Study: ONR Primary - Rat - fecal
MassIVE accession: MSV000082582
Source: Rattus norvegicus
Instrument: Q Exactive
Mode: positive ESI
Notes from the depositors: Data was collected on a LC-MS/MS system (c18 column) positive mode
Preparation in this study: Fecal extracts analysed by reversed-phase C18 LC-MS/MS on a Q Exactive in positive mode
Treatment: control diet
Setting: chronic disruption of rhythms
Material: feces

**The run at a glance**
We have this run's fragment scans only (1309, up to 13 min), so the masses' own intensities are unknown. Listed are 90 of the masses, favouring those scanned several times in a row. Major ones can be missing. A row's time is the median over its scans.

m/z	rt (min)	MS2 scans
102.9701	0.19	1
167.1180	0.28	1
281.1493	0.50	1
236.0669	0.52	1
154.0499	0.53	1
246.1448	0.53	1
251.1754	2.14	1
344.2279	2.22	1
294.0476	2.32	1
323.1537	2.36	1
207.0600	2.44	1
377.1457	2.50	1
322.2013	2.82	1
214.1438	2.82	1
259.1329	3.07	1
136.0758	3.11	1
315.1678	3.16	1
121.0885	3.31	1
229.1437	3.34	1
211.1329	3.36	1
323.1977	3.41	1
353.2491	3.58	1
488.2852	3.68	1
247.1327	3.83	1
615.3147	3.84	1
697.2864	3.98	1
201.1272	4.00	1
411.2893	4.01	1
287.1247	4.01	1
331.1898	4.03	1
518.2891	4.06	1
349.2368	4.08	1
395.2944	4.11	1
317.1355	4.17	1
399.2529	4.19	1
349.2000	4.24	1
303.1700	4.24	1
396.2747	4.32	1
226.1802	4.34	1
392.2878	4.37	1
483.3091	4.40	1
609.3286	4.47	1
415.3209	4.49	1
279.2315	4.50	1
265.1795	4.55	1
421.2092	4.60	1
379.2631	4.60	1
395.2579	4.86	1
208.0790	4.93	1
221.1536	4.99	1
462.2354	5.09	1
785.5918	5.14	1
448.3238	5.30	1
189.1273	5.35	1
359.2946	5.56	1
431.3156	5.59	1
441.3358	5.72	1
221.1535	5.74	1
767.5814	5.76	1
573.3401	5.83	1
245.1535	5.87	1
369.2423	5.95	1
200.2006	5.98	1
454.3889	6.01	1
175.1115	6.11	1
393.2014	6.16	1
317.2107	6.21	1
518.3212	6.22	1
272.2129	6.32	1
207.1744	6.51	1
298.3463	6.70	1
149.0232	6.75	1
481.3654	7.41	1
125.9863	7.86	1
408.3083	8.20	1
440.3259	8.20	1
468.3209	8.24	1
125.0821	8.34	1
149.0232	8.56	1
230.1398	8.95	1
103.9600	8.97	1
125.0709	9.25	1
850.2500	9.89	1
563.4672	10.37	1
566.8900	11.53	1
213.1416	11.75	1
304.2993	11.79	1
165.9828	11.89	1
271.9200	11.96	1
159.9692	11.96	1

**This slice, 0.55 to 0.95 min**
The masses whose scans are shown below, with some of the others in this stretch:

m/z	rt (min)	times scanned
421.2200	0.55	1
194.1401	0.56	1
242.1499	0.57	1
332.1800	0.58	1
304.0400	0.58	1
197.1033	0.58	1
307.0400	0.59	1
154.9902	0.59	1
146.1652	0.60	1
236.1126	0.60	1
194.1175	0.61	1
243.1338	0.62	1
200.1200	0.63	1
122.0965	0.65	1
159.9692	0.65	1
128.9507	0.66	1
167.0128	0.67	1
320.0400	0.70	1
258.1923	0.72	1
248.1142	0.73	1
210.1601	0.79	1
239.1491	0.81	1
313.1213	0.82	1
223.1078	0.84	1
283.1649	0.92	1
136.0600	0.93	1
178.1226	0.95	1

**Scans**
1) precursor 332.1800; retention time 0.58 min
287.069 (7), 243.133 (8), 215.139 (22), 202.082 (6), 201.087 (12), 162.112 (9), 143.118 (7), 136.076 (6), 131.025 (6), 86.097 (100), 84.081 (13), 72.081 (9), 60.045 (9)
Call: C14H26N3O6+; most likely C14H25N3O6 as [M+H]+. No structure assigned.
Assigned peaks:
60.045 = C2H6NO+
72.081 = C4H10N+
84.081 = C5H10N+
86.097 = C5H12N+
136.076 = C8H10NO+
143.118 = C7H15N2O+
162.112 = C7H16NO3+
201.087 = C8H13N2O4+
202.082 = C7H12N3O4+
215.139 = C10H19N2O3+
243.133 = C11H19N2O4+

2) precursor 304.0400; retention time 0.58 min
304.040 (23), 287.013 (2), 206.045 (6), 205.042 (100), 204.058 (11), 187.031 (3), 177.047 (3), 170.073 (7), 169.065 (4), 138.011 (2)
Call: Likely calcium adduct ion: CaC17H12O3+.

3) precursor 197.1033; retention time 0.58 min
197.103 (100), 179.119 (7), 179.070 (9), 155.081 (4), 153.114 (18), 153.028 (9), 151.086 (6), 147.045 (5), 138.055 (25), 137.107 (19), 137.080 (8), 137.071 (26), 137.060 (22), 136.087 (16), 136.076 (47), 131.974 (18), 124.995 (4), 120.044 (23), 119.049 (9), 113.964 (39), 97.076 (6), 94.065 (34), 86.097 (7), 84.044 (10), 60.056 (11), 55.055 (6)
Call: C8H13N4O2+; most likely C8H12N4O2 as [M+H]+. No structure assigned.
Assigned peaks:
55.055 = C4H7+
84.044 = C4H6NO+
86.097 = C5H12N+
94.065 = C6H8N+
97.076 = C5H9N2+
120.044 = C7H6NO+
136.087 = C7H10N3+
137.071 = C7H9N2O+
138.055 = C7H8NO2+
153.114 = C7H13N4+
155.081 = C7H11N2O2+
179.070 = C8H9N3O2+•
197.103 = precursor
Ranked candidates:
0.11 4-carbamimidamidobenzoic acid, N=C(N)Nc1ccc(C(=O)O)cc1 as [M+NH4]+
0.05 C#CNC(C=CCN=C(N)N)C(=O)O as [M+H]+
0.03 C#CC(N)(C=CCN=C(N)N)C(=O)O as [M+H]+
0.81 not listed

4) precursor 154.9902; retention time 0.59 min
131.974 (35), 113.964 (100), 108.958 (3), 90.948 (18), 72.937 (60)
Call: Reads as inorganic or metal-containing ion.

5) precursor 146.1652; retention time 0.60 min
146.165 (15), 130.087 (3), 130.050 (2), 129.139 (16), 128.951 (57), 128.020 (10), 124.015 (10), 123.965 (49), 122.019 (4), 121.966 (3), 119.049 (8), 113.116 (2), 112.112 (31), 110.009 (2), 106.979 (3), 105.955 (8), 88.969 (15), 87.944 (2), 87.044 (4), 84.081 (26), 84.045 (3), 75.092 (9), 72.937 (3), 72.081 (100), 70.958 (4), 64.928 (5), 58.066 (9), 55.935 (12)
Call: Likely spermidine, NCCCCNCCCN (C7H19N3, [M+H]+). Some main peaks are unassigned, so the spectrum may be mixed.

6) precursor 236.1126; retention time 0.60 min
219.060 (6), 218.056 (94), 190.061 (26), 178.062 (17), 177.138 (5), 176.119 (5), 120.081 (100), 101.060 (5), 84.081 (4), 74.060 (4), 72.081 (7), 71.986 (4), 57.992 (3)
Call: Ion formula probably C9H18NO6+. A better scan would help confirm this.

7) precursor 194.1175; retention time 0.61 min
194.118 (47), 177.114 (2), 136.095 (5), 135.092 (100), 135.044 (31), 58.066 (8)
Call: Ion formula probably C11H16NO2+. Some main peaks are unassigned, so the spectrum may be mixed.

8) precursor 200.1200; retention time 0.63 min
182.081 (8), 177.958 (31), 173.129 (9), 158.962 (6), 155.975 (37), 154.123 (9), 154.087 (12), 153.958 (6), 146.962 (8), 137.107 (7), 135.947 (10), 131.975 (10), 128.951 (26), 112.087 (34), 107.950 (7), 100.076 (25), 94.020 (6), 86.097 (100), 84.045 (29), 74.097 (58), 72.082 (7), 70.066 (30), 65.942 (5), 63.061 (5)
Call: By mass alone: 137.107 C8H13N2+, 86.097 C5H12N+, 74.097 C4H12N+, 72.082 C4H10N+, 70.066 C4H8N+. Commonly read as 86.097 (leucine or isoleucine immonium), 70.066 (proline immonium), though other structures fit.

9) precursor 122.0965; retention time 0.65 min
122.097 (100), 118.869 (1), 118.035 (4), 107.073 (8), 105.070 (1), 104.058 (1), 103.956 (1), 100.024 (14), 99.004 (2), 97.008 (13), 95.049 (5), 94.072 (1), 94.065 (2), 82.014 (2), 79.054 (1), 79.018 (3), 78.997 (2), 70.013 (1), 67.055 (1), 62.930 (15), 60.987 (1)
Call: Composition C8H12N+; not identified further.

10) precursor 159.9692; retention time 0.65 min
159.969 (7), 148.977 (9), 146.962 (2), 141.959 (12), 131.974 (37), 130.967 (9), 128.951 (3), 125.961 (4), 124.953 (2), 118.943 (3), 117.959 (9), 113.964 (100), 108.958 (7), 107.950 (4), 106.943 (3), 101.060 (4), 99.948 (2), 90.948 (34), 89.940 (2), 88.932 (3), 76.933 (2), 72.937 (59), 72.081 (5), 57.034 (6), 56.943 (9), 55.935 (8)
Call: Reads as inorganic or metal-containing ion.

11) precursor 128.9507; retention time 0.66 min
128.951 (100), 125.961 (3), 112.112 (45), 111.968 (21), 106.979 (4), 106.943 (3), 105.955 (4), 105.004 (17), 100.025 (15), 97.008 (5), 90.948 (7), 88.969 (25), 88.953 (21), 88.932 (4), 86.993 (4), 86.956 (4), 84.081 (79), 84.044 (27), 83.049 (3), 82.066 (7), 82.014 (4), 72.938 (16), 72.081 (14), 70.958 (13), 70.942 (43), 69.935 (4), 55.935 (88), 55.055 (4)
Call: Reads as inorganic or metal-containing ion.

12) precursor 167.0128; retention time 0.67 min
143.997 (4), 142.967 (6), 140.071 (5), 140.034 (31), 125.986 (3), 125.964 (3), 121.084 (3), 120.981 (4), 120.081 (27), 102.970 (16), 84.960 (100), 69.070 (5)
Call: Likely calcium adduct ion: CaC5H7N2O2+.

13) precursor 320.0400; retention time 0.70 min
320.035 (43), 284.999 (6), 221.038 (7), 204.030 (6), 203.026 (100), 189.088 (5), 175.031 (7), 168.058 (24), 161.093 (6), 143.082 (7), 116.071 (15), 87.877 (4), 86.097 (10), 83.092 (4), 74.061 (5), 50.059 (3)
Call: By mass alone: 116.071 C5H10NO2+, 86.097 C5H12N+, 74.061 C3H8NO+.

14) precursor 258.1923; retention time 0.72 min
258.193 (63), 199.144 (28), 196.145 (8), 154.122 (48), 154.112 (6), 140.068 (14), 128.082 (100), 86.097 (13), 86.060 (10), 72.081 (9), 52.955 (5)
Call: C11H24N5O2+; most likely C11H23N5O2 as [M+H]+. No structure assigned. Likely class: Carboxylic acids and derivatives.
Assigned peaks:
72.081 = C4H10N+
86.060 = C4H8NO+
86.097 = C5H12N+
128.082 = C5H10N3O+
140.068 = C5H8N4O+•
154.122 = C9H16NO+
196.145 = C10H18N3O+
199.144 = C10H19N2O2+
258.193 = precursor
Ranked candidates for C11H23N5O2 [M+H]+:
0.12 CC(C)CC(NC(=O)CCCN=C(N)N)C(N)=O (in silico)
0.05 CCC(C)C(NC(=O)CCCN=C(N)N)C(N)=O (in silico)
0.83 not listed

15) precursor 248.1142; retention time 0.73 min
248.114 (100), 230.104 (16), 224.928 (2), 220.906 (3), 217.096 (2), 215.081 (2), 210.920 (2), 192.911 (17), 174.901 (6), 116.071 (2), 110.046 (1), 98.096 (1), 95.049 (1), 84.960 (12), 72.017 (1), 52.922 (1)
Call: Losses from the precursor: H2O to 230.104, C5H8O4 to 116.071. By mass alone: 116.071 C5H10NO2+, 98.096 C6H12N+, 95.049 C6H7O+.

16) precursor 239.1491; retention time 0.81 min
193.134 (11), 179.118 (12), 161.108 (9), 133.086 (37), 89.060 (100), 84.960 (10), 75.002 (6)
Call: Likely pentaethylene glycol, OCCOCCOCCOCCOCCO (C10H22O6, [M+H]+). Likely class: Organooxygen compounds.
Assigned peaks:
89.060 = C4H9O2+ (*CCOCCO)
133.086 = C6H13O3+ (*CCOCCOCCO)
Ranked candidates for C10H22O6 [M+H]+:
0.86 pentaethylene glycol, OCCOCCOCCOCCOCCO
0.14 not listed

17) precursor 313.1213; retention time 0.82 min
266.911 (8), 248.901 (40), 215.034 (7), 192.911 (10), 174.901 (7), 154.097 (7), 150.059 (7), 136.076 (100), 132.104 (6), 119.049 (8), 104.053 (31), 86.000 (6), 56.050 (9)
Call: C14H21N2O4S+; most likely C14H20N2O4S as [M+H]+. No structure assigned. Likely class: Carboxylic acids and derivatives. A better scan would help confirm this.
Assigned peaks:
56.050 = C3H6N+
104.053 = C4H10NS+
119.049 = C8H7O+
136.076 = C8H10NO+
150.059 = C5H12NO2S+
Ranked candidates for C14H20N2O4S [M+H]+:
0.08 Tyr-Met, CSCCC(NC(=O)C(N)Cc1ccc(O)cc1)C(=O)O
0.08 Methionyl-tyrosine, CSCCC(N)C(=O)NC(Cc1ccc(O)cc1)C(=O)O
0.84 not listed

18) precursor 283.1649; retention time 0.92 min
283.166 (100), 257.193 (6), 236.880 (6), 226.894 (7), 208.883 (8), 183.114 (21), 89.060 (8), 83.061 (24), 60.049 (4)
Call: Ion formula probably C14H23N2O4+. Another ion of the same compound would help confirm this.
Assigned peaks:
83.061 = C4H7N2+
183.114 = C9H15N2O2+
283.166 = precursor

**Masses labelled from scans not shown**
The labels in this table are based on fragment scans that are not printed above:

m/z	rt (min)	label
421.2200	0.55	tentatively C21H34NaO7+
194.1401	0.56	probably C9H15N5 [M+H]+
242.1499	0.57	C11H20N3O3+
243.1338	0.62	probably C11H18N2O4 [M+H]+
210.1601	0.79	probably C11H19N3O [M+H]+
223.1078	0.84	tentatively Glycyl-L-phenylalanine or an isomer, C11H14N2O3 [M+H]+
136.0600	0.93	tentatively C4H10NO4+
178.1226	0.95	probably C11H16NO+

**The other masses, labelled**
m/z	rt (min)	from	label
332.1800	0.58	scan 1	probably C14H25N3O6 [M+H]+
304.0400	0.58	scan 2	probably a calcium adduct ion
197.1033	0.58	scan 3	probably C8H12N4O2 [M+H]+
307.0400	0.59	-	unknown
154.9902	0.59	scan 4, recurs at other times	probably an inorganic or metal-containing ion (perhaps background, or a peak's tail)
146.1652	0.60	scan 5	likely spermidine, C7H19N3 [M+H]+ (the spectrum may be mixed)
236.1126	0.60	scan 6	tentatively C9H18NO6+
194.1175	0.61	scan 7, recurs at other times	tentatively C11H16NO2+ (the spectrum may be mixed) (perhaps background, or a peak's tail)
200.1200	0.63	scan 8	unknown
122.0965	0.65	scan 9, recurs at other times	probably C8H12N+ (perhaps background, or a peak's tail)
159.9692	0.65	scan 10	probably an inorganic or metal-containing ion
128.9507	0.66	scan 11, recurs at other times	probably an inorganic or metal-containing ion (perhaps background, or a peak's tail)
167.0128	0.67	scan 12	probably a calcium adduct ion
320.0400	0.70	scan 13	unknown
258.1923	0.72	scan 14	probably C11H23N5O2 [M+H]+
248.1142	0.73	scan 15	unknown
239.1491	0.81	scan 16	likely pentaethylene glycol, C10H22O6 [M+H]+, usually a lab contaminant
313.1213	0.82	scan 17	probably C14H20N2O4S [M+H]+
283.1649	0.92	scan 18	tentatively C14H23N2O4+